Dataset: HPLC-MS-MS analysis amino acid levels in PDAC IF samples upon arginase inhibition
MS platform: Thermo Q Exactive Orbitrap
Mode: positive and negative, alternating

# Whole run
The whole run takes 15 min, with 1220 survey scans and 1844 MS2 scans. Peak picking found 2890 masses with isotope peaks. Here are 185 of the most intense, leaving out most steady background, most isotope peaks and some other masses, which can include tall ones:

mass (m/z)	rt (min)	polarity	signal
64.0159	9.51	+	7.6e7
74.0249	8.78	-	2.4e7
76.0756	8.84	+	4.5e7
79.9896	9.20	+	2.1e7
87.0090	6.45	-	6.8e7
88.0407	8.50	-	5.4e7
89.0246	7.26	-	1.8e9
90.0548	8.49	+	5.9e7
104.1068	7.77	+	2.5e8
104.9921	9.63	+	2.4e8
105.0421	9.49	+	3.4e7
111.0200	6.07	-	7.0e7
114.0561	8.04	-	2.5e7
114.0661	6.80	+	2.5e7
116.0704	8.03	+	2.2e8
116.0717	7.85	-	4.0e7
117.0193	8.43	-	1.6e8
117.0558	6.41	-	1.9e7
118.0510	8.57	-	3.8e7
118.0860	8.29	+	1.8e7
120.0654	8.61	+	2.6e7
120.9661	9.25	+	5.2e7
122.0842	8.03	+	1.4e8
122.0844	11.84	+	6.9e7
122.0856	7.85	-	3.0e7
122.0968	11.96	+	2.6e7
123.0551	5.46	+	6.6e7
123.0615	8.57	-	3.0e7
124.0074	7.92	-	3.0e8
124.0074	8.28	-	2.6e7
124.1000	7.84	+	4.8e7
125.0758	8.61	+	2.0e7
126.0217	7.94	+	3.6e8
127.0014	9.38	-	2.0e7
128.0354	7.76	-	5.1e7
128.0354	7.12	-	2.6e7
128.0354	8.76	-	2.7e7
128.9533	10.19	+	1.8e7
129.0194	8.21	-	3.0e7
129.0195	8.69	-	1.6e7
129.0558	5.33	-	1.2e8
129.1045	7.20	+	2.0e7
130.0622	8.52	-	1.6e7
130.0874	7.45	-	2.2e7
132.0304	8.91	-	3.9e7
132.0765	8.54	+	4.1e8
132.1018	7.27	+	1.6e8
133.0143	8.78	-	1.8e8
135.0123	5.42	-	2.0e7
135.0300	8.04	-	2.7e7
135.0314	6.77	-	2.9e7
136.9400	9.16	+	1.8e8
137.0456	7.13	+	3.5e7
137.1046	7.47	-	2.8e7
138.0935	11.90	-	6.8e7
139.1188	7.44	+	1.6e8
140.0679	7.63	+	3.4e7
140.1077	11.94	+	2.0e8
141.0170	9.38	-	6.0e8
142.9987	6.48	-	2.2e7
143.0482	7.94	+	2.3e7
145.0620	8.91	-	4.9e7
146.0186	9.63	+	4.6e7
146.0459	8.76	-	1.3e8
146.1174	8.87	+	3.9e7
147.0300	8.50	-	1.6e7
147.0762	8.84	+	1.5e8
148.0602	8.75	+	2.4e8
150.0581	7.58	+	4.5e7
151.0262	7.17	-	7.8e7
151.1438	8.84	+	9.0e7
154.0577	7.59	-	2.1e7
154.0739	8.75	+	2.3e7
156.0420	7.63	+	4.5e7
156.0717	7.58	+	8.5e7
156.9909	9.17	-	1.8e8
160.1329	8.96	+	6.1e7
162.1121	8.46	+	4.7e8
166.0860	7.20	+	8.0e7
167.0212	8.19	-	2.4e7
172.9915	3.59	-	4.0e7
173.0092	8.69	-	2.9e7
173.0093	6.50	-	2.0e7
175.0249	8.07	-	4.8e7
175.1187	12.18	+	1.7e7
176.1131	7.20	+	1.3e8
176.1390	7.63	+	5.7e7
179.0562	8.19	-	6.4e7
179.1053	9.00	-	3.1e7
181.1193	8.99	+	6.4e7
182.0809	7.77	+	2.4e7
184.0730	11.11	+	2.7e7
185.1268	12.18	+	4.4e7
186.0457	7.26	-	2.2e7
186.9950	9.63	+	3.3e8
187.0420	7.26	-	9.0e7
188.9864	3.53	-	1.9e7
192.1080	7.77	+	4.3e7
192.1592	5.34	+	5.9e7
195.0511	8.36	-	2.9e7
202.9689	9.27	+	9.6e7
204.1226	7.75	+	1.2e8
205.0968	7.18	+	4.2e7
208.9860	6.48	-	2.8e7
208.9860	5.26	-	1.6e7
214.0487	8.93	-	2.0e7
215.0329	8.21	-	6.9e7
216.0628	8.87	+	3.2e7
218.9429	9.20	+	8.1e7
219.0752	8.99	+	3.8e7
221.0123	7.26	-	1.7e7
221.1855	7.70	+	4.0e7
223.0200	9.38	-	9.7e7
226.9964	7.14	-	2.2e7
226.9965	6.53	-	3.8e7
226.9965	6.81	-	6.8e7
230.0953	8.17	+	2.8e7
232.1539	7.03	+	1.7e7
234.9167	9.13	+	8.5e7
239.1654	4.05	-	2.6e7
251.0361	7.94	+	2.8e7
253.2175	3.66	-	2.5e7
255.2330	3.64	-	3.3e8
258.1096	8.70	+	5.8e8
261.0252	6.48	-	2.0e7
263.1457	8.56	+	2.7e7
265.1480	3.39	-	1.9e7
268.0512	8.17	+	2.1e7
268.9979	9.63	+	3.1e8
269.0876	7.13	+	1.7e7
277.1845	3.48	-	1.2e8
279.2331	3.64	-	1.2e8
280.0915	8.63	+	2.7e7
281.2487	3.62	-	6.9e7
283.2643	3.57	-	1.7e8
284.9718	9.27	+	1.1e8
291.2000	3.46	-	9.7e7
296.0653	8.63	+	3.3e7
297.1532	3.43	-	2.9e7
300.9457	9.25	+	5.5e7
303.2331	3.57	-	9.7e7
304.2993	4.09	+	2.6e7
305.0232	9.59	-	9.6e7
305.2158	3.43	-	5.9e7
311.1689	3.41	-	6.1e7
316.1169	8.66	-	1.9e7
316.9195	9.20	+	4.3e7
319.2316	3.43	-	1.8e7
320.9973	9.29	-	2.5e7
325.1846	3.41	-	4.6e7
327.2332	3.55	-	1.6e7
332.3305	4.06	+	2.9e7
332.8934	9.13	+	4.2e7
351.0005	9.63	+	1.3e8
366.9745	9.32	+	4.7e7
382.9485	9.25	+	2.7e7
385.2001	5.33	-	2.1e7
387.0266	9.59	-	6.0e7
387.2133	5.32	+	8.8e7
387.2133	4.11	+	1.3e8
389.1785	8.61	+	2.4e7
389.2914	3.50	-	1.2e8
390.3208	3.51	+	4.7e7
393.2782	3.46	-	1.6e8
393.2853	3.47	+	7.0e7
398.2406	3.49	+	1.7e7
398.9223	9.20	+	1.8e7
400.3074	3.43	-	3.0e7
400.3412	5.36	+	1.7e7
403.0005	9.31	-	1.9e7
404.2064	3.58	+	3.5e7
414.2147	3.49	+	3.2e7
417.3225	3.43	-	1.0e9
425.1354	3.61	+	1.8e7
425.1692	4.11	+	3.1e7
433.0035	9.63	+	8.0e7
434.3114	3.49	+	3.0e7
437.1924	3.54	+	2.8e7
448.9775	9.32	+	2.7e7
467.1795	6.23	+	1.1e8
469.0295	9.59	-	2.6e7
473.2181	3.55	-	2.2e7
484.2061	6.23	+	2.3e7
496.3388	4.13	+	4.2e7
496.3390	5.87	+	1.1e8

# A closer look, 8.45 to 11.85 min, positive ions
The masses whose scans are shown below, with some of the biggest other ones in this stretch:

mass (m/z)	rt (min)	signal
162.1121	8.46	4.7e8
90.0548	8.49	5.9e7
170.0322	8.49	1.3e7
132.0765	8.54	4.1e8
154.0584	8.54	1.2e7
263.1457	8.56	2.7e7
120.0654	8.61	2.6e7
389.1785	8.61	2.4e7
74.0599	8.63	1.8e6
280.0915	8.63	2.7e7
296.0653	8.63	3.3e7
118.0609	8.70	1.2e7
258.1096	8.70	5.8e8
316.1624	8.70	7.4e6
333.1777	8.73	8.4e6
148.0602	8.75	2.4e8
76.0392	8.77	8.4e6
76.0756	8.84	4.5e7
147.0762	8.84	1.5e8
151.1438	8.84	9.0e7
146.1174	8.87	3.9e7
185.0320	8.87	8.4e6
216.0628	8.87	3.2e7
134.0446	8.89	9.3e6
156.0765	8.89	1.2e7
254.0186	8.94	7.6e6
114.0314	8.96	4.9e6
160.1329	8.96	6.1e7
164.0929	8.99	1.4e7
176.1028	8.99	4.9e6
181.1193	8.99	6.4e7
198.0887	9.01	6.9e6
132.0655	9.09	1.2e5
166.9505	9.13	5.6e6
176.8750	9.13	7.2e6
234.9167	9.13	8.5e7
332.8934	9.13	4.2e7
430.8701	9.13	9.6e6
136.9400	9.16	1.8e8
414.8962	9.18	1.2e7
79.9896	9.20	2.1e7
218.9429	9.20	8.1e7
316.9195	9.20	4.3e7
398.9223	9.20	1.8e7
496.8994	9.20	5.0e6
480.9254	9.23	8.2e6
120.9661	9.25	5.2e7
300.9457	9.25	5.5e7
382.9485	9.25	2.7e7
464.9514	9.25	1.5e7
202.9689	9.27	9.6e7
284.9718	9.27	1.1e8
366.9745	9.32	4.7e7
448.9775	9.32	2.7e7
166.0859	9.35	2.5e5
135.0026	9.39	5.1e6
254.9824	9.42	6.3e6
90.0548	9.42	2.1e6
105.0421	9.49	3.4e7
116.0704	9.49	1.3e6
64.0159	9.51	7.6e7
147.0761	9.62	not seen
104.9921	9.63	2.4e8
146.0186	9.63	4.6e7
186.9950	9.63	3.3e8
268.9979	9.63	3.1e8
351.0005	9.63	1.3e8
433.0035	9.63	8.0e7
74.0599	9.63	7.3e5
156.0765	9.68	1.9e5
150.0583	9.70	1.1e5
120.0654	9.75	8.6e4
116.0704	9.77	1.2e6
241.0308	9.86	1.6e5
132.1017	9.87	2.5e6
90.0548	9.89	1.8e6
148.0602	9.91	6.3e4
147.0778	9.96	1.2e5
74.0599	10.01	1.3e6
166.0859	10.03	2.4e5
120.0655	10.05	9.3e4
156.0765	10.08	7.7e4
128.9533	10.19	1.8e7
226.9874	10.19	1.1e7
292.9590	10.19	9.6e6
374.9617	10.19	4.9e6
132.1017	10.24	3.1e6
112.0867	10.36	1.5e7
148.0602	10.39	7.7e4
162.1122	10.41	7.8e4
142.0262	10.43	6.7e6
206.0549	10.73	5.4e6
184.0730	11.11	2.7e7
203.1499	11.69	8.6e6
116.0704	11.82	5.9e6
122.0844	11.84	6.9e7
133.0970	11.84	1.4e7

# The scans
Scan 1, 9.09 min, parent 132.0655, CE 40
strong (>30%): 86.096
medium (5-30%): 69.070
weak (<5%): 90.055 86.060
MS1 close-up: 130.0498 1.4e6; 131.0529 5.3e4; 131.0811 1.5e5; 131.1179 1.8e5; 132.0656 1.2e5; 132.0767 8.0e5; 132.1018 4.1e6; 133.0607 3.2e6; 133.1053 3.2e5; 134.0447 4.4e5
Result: The ion is C5H10NO3+. A better scan would help confirm this. Much of the strong signal is not assigned to this ion. The spectrum may be mixed.

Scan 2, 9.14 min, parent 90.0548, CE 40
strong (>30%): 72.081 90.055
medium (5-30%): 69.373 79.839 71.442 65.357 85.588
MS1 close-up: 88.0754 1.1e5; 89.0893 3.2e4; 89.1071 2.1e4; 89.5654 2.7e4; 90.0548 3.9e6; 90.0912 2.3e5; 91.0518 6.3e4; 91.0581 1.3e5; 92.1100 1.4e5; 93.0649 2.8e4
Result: The ion is C3H8NO2+. A better scan would help confirm this. Much of the strong signal is not assigned to this ion.

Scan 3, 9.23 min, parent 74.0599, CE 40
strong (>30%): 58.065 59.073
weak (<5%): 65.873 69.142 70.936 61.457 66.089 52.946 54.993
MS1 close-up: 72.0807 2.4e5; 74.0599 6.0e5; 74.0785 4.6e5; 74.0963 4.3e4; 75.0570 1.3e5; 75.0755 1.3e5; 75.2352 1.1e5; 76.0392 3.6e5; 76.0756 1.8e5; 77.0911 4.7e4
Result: The ion is C3H8NO+.

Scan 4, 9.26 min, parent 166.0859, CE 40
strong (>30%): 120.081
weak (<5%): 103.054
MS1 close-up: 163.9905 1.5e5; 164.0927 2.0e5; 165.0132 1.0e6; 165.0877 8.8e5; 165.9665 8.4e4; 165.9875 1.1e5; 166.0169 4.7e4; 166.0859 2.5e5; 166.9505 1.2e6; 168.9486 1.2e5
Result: C9H12NO2+; most likely C9H11NO2 as [M+H]+. No structure assigned. A better scan would help confirm this. (p = 0.84).
Structure candidates for C9H11NO2 [M+H]+, most likely first: 0.32 Phenylalanine, NC(Cc1ccccc1)C(=O)O; 0.03 Atrolactamide, CC(O)(C(N)=O)c1ccccc1; 0.65 not listed
Assigned peaks: 120.081 C8H10N+ (CH2O2 lost)

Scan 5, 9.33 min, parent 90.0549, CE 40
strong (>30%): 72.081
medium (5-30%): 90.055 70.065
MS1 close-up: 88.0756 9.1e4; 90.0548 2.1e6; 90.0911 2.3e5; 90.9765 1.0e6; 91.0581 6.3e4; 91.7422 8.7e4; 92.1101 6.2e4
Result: The ion is C3H8NO2+. Much of the strong signal is not assigned to this ion.

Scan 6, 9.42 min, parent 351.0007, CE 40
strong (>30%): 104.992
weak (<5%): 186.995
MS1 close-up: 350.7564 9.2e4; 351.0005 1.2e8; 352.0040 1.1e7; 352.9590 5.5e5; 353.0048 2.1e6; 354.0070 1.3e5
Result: Likely salt cluster ion: C8H12O8Na5+. (p = 0.91)

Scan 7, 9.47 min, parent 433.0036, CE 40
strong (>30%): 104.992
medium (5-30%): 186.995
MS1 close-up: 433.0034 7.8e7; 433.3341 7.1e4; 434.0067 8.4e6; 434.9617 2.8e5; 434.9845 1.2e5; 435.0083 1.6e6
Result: Likely salt cluster ion: C10H15O10Na6+. (p = 0.87)

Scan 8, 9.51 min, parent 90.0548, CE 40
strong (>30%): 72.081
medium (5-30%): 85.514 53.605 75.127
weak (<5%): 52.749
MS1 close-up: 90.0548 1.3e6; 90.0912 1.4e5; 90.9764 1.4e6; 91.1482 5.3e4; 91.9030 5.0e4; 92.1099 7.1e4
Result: The ion is C3H8NO2+. A better scan would help confirm this. Much of the strong signal is not assigned to this ion.

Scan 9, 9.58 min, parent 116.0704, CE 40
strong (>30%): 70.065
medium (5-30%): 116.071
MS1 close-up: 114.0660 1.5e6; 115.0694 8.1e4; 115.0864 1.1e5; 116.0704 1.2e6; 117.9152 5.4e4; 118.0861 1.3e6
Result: The ion is C5H10NO2+. A better scan would help confirm this. (p = 0.98).
Assigned peaks: 70.065 C4H8N+ (CH2O2 lost); 116.071 precursor

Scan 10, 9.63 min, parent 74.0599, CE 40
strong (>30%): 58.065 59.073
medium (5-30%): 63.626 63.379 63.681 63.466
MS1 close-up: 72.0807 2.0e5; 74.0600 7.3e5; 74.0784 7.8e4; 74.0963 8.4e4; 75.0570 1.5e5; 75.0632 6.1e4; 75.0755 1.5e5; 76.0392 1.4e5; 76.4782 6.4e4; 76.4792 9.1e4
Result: The ion is C3H8NO+.

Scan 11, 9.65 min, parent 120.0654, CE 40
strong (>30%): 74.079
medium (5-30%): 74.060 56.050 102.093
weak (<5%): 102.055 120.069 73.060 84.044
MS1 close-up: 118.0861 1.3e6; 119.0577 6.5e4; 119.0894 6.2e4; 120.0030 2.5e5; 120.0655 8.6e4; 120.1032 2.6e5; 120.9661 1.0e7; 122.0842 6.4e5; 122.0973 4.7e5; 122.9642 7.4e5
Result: The ion is C4H10NO3+. Much of the strong signal is not assigned to this ion. The spectrum may be mixed.

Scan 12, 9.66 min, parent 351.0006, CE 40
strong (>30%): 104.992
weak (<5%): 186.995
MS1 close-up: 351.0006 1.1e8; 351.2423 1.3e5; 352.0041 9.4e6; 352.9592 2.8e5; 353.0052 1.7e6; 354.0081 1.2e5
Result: Likely salt cluster ion: C8H12O8Na5+. (p = 0.93)

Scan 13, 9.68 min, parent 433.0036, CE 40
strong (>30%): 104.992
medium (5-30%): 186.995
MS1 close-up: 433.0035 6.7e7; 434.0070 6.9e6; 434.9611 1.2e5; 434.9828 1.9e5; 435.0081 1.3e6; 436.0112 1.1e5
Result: Likely salt cluster ion: C10H15O10Na6+. (p = 0.87)

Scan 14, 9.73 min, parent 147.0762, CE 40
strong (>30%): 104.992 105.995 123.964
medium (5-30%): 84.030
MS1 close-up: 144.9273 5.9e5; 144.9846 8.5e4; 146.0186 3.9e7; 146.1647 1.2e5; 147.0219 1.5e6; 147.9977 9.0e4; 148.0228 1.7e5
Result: The ion is C5H11N2O3+. A better scan would help confirm this. Much of the strong signal is not assigned to this ion.

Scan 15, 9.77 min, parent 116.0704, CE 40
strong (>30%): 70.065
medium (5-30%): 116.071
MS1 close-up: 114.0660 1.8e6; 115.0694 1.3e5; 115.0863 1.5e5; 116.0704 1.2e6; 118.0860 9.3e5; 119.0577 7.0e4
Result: The ion is C5H10NO2+. A better scan would help confirm this. (p = 0.98).
Assigned peaks: 70.065 C4H8N+ (CH2O2 lost); 116.071 precursor

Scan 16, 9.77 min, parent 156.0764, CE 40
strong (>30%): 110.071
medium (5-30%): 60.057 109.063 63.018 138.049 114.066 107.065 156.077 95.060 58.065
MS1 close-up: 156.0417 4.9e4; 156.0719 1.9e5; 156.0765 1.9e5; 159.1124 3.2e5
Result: [M+H]+ of C6H9N3O2, probably histidine, NC(Cc1c[nH]cn1)C(=O)O. (p = 0.83) Class: Carboxylic acids and derivatives. The spectrum may be mixed.
Structure candidates for C6H9N3O2 [M+H]+, most likely first: 0.83 histidine, NC(Cc1c[nH]cn1)C(=O)O; 0.17 not listed
Assigned peaks: 58.065 C3H8N+ (C3H2N2O2 lost); 95.060 C5H7N2+ (CH3NO2 lost); 109.063 C5H7N3+•; 110.071 C5H8N3+ histidine immonium; 114.066 C4H8N3O+ (C2H2O lost); 156.077 precursor

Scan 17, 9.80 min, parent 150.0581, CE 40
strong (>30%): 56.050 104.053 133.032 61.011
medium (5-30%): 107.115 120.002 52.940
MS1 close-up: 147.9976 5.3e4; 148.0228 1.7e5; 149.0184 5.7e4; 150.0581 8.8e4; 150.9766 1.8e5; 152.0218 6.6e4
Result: [M+H]+ of C5H11NO2S, probably Methionine, CSCCC(N)C(=O)O. (p = 0.89).
Structure candidates for C5H11NO2S [M+H]+, most likely first: 0.89 Methionine, CSCCC(N)C(=O)O; 0.11 not listed
Assigned peaks: 56.050 C3H6N+ (C2H6O2S lost); 61.011 C2H5S+ (C3H7NO2 lost); 104.053 C4H10NS+ (CH2O2 lost); 133.032 C5H9O2S+ (NH3 lost)

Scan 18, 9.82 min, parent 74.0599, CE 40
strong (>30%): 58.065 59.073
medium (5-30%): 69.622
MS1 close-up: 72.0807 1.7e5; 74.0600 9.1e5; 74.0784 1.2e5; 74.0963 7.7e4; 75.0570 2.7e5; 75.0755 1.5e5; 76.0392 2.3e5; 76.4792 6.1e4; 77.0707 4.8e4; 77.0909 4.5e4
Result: The ion is C3H8NO+.

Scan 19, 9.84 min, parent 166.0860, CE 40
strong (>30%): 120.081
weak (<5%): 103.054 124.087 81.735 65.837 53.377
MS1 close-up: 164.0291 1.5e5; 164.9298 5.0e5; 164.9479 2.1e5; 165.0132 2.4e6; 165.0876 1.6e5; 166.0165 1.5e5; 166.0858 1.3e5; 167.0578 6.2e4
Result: C9H11NO2, seen as [M+H]+; assigned to Phenylalanine, NC(Cc1ccccc1)C(=O)O. (p = 0.94) The spectrum may be mixed.
Structure candidates for C9H11NO2 [M+H]+, most likely first: 0.94 Phenylalanine, NC(Cc1ccccc1)C(=O)O; 0.06 not listed
Assigned peaks: 103.054 C8H7+ (CH5NO2 lost); 120.081 C8H10N+ phenylalanine immonium

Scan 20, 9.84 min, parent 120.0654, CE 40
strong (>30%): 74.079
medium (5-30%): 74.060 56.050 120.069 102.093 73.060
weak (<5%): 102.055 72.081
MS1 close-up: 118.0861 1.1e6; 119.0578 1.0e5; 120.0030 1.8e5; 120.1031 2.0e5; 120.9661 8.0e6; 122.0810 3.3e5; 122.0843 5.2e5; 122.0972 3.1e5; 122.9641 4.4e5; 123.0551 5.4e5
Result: The ion is C4H10NO3+. Much of the strong signal is not assigned to this ion.

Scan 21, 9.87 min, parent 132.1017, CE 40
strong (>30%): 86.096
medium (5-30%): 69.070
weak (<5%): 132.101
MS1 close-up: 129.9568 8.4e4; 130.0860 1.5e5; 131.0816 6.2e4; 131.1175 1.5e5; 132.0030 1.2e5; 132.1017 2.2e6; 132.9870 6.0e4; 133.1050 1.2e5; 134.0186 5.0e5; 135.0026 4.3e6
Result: C6H14NO2+; most likely C6H13NO2 as [M+H]+. No structure assigned. (p = 0.88). Class: Carboxylic acids and derivatives.
Structure candidates for C6H13NO2 [M+H]+, most likely first: 0.34 Leucine, CC(C)CC(N)C(=O)O; 0.08 Isoleucine, CCC(C)C(N)C(=O)O; 0.58 not listed
Assigned peaks: 69.070 C5H9+ (CH5NO2 lost); 86.096 C5H12N+ (CH2O2 lost); 132.101 precursor

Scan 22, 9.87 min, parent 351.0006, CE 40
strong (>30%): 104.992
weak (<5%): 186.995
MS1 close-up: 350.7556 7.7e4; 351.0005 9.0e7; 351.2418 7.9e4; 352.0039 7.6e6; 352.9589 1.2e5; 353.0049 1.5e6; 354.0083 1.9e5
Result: Likely salt cluster ion: C8H12O8Na5+. (p = 0.91)

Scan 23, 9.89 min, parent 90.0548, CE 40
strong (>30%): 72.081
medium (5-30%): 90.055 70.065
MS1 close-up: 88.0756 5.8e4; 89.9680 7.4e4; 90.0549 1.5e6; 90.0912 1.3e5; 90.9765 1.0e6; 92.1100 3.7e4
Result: The ion is C3H8NO2+. Much of the strong signal is not assigned to this ion.

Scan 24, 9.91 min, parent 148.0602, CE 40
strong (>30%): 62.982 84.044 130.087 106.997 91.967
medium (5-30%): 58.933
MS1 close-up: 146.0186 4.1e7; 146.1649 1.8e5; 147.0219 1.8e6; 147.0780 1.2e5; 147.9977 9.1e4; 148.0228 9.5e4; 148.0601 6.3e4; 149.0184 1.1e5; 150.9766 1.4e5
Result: The ion is C5H10NO4+. Much of the strong signal is not assigned to this ion. The spectrum may be mixed.

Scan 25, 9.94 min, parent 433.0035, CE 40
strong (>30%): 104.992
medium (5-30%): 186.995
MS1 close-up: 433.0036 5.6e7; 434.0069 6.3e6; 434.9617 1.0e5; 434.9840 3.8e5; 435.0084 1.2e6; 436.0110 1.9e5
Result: Likely salt cluster ion: C10H15O10Na6+. (p = 0.87)

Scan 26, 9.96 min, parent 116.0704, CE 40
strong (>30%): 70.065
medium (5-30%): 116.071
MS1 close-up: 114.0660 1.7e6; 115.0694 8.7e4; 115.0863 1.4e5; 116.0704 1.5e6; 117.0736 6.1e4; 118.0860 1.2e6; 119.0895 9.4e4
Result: C5H9NO2, seen as [M+H]+; assigned to Proline, O=C(O)C1CCCN1. A better scan would help confirm this. (p = 0.90).
Structure candidates for C5H9NO2 [M+H]+, most likely first: 0.90 Proline, O=C(O)C1CCCN1; 0.10 not listed
Assigned peaks: 70.065 C4H8N+ pyrrolinium (proline/pyrrolidine immonium); 116.071 precursor

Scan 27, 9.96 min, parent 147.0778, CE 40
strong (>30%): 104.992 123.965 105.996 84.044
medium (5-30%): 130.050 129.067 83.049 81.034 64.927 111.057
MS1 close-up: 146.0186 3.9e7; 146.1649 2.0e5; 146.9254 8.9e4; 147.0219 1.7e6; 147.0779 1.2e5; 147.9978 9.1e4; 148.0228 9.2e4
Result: Low-mass fragments fit 130.050 C5H8NO3+, 84.044 C4H6NO+, 83.049 C5H7O+, 81.034 C5H5O+. The spectrum may be mixed.

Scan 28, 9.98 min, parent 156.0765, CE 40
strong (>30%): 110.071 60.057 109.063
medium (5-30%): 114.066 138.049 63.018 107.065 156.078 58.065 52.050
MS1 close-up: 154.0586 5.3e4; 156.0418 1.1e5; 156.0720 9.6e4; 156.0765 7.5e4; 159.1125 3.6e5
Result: [M+H]+ of C6H9N3O2, probably histidine, NC(Cc1c[nH]cn1)C(=O)O. (p = 0.83) The spectrum may be mixed.
Structure candidates for C6H9N3O2 [M+H]+, most likely first: 0.83 histidine, NC(Cc1c[nH]cn1)C(=O)O; 0.17 not listed
Assigned peaks: 58.065 C3H8N+ (C3H2N2O2 lost); 109.063 C5H7N3+•; 110.071 C5H8N3+ histidine immonium; 114.066 C4H8N3O+ (C2H2O lost); 156.078 precursor

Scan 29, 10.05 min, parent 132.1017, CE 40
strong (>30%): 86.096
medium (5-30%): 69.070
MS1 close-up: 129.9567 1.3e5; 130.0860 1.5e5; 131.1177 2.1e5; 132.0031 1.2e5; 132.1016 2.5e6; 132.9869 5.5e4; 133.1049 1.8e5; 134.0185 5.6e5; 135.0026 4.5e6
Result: Tentatively Isoleucine, CCC(C)C(N)C(=O)O or a related isomer (C6H13NO2, [M+H]+). (p = 0.53).
Structure candidates for C6H13NO2 [M+H]+, most likely first: 0.26 Isoleucine, CCC(C)C(N)C(=O)O; 0.09 Leucine, CC(C)CC(N)C(=O)O; 0.03 Norleucine, CCCCC(N)C(=O)O; 0.62 not listed
Assigned peaks: 69.070 C5H9+ (CH5NO2 lost); 86.096 C5H12N+ (CH2O2 lost)

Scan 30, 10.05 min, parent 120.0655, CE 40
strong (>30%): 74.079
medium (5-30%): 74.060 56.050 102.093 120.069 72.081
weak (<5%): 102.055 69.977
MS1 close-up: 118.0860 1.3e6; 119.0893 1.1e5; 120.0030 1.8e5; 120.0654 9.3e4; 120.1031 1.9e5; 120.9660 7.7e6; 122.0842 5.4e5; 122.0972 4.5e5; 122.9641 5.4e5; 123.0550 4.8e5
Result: The ion is C4H10NO3+. Much of the strong signal is not assigned to this ion. The spectrum may be mixed.

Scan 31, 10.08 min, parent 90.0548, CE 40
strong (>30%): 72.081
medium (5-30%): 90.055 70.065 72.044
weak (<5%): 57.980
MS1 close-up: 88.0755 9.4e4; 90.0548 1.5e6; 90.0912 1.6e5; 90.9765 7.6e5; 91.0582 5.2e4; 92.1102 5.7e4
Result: The ion is C3H8NO2+. Much of the strong signal is not assigned to this ion.

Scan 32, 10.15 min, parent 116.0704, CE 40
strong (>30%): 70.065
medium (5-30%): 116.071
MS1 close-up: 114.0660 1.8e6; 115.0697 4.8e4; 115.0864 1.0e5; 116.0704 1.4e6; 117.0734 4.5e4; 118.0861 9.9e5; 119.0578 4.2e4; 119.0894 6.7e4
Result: C5H9NO2, seen as [M+H]+; assigned to Proline, O=C(O)C1CCCN1. A better scan would help confirm this. (p = 0.90).
Structure candidates for C5H9NO2 [M+H]+, most likely first: 0.90 Proline, O=C(O)C1CCCN1; 0.10 not listed
Assigned peaks: 70.065 C4H8N+ pyrrolinium (proline/pyrrolidine immonium); 116.071 precursor

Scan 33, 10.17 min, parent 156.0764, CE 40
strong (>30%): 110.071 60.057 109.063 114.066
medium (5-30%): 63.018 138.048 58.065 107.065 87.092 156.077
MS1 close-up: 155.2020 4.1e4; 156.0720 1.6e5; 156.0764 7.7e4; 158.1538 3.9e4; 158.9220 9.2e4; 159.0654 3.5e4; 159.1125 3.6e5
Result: [M+H]+ of C6H9N3O2, probably histidine, NC(Cc1c[nH]cn1)C(=O)O. (p = 0.83) The spectrum may be mixed.
Structure candidates for C6H9N3O2 [M+H]+, most likely first: 0.83 histidine, NC(Cc1c[nH]cn1)C(=O)O; 0.17 not listed
Assigned peaks: 58.065 C3H8N+ (C3H2N2O2 lost); 109.063 C5H7N3+•; 110.071 C5H8N3+ histidine immonium; 114.066 C4H8N3O+ (C2H2O lost); 156.077 precursor

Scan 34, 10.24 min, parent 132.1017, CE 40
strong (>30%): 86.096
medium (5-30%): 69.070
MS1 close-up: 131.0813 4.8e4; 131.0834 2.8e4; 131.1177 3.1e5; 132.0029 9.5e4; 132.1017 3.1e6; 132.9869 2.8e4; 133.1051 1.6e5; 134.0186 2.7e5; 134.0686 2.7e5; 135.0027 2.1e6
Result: Tentatively Isoleucine, CCC(C)C(N)C(=O)O or a related isomer (C6H13NO2, [M+H]+). (p = 0.53).
Structure candidates for C6H13NO2 [M+H]+, most likely first: 0.26 Isoleucine, CCC(C)C(N)C(=O)O; 0.09 Leucine, CC(C)CC(N)C(=O)O; 0.03 Norleucine, CCCCC(N)C(=O)O; 0.62 not listed
Assigned peaks: 69.070 C5H9+ (CH5NO2 lost); 86.096 C5H12N+ (CH2O2 lost)

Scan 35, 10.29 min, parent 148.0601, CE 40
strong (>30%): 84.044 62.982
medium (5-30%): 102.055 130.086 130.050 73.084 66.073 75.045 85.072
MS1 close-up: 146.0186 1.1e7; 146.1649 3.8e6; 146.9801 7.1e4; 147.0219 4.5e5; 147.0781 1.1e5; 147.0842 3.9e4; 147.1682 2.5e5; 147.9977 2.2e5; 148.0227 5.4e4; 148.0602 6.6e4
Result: [M+H]+ of C5H9NO4, probably glutamic acid, NC(CCC(=O)O)C(=O)O. (p = 0.86) The spectrum may be mixed.
Structure candidates for C5H9NO4 [M+H]+, most likely first: 0.86 glutamic acid, NC(CCC(=O)O)C(=O)O; 0.14 not listed
Assigned peaks: 84.044 C4H6NO+ (CH2O2 + H2O lost); 102.055 C4H8NO2+ (CH2O2 lost); 130.050 C5H8NO3+ (H2O lost)

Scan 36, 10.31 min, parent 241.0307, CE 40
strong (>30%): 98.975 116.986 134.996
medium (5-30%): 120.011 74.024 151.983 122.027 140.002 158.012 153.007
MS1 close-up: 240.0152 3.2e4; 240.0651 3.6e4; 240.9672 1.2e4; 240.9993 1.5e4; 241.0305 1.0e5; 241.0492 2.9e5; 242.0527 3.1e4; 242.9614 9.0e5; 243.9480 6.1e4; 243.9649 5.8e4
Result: C6H12N2O4S2, seen as [M+H]+; assigned to Cystine, NC(CSSCC(N)C(=O)O)C(=O)O. A better scan would help confirm this. (p = 0.90) The spectrum may be mixed.
Structure candidates for C6H12N2O4S2 [M+H]+, most likely first: 0.90 Cystine, NC(CSSCC(N)C(=O)O)C(=O)O; 0.10 not listed
Assigned peaks: 74.024 C2H4NO2+; 98.975 H3O4S+; 120.011 C3H6NO2S+; 122.027 C3H8NO2S+; 140.002 C2H6NO4S+; 151.983 C3H6NO2S2+ (C3H7NO2 lost)

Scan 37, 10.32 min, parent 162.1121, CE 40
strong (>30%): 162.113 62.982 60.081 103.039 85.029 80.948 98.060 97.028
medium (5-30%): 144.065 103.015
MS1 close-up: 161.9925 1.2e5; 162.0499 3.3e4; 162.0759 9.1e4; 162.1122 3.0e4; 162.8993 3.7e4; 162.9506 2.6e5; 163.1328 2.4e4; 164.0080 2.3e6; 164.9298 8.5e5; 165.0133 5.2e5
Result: Tentative composition C7H16NO3+. The spectrum may be mixed.

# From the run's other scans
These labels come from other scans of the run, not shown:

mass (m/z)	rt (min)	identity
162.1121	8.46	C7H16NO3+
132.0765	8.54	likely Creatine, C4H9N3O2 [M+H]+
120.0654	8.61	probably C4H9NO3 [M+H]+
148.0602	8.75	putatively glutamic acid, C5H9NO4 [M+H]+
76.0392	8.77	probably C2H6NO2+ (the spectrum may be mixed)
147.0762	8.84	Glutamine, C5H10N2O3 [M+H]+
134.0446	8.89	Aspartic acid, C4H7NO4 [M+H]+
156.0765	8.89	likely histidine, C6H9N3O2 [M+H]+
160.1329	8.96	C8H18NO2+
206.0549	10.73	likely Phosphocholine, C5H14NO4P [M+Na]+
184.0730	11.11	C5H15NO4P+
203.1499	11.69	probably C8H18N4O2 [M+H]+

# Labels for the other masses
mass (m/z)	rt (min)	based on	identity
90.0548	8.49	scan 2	probably C3H8NO2+ (the spectrum may be mixed)
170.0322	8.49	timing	probably [M+K]+ of the molecule that gives 132.0765 (likely Creatine)
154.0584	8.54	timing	probably [M+Na]+ of the molecule that gives 132.0765 (likely Creatine)
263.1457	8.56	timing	probably [2M+H]+ of the molecule that gives 132.0765 (likely Creatine)
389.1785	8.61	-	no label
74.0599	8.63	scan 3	probably C3H8NO+
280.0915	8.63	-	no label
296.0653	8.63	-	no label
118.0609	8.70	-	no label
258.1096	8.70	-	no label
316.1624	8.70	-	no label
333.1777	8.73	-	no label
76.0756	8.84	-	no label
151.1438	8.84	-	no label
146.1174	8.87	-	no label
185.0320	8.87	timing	probably [M+K]+ of the molecule that gives 147.0762 (Glutamine)
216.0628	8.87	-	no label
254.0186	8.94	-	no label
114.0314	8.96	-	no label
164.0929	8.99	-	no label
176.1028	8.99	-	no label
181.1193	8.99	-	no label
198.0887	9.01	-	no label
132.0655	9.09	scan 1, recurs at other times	probably C5H10NO3+ (the spectrum may be mixed) (perhaps background, or a peak's tail)
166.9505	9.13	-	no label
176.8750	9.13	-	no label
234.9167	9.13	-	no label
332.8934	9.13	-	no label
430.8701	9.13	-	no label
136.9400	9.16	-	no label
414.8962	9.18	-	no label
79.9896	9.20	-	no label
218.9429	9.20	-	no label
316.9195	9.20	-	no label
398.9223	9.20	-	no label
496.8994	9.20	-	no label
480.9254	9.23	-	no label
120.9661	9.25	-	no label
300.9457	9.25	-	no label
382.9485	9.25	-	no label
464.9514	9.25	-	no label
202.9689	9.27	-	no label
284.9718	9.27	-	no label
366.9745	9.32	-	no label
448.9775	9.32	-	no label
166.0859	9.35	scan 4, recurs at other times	probably C9H11NO2 [M+H]+ (perhaps background, or a peak's tail)
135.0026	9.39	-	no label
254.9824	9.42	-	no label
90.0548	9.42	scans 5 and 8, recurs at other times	probably C3H8NO2+ (the spectrum may be mixed) (perhaps background, or a peak's tail)
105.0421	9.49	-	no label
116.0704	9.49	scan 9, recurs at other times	probably C5H10NO2+ (perhaps background, or a peak's tail)
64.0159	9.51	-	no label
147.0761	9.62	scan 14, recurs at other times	probably C5H11N2O3+ (the spectrum may be mixed) (not in the survey scan, so doubtful) (perhaps background, or a peak's tail)
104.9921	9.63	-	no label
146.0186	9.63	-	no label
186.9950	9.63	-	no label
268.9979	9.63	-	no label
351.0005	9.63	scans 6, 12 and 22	probably a salt cluster ion
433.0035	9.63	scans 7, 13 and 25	probably a salt cluster ion
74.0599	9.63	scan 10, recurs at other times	probably C3H8NO+ (perhaps background, or a peak's tail)
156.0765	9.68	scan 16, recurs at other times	likely histidine, C6H9N3O2 [M+H]+ (the spectrum may be mixed) (perhaps background, or a peak's tail)
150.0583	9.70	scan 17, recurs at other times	likely Methionine, C5H11NO2S [M+H]+ (perhaps background, or a peak's tail)
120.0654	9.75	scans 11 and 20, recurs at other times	probably C4H10NO3+ (the spectrum may be mixed) (perhaps background, or a peak's tail)
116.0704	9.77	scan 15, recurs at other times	probably C5H10NO2+ (perhaps background, or a peak's tail)
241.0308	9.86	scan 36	likely Cystine, C6H12N2O4S2 [M+H]+ (the spectrum may be mixed)
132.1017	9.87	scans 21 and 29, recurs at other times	tentatively Isoleucine or an isomer, C6H13NO2 [M+H]+ (perhaps background, or a peak's tail)
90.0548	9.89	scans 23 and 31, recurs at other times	probably C3H8NO2+ (the spectrum may be mixed) (perhaps background, or a peak's tail)
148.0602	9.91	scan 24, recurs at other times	probably C5H10NO4+ (the spectrum may be mixed) (perhaps background, or a peak's tail)
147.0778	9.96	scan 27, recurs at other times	no label (perhaps background, or a peak's tail)
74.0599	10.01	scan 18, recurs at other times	probably C3H8NO+ (perhaps background, or a peak's tail)
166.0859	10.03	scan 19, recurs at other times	Phenylalanine, C9H11NO2 [M+H]+ (the spectrum may be mixed) (perhaps background, or a peak's tail)
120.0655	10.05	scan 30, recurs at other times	probably C4H10NO3+ (the spectrum may be mixed) (perhaps background, or a peak's tail)
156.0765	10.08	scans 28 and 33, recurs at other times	likely histidine, C6H9N3O2 [M+H]+ (the spectrum may be mixed) (perhaps background, or a peak's tail)
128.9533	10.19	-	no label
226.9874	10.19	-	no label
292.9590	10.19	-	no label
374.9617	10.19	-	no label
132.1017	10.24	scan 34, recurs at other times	tentatively Isoleucine or an isomer, C6H13NO2 [M+H]+ (perhaps background, or a peak's tail)
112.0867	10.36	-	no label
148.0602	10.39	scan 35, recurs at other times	likely glutamic acid, C5H9NO4 [M+H]+ (the spectrum may be mixed) (perhaps background, or a peak's tail)
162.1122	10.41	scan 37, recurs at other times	tentatively C7H16NO3+ (the spectrum may be mixed) (perhaps background, or a peak's tail)
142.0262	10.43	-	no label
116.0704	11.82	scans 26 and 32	likely Proline, C5H9NO2 [M+H]+
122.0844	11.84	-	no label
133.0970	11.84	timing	probably [M+NH4]+ of the molecule that gives 116.0704 (likely Proline)

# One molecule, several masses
- At 8.54 min, 4 masses probably come from one molecule, likely Creatine (C4H9N3O2): 132.0765 [M+H]+, 154.0584 [M+Na]+, 170.0322 [M+K]+ and 263.1457 [2M+H]+.
- At 8.84 min, 2 masses probably come from one molecule, Glutamine (C5H10N2O3): 147.0762 [M+H]+ and 185.0320 [M+K]+.
- At 11.82 min, 2 masses probably come from one molecule, likely Proline (C5H9NO2): 116.0704 [M+H]+ and 133.0970 [M+NH4]+.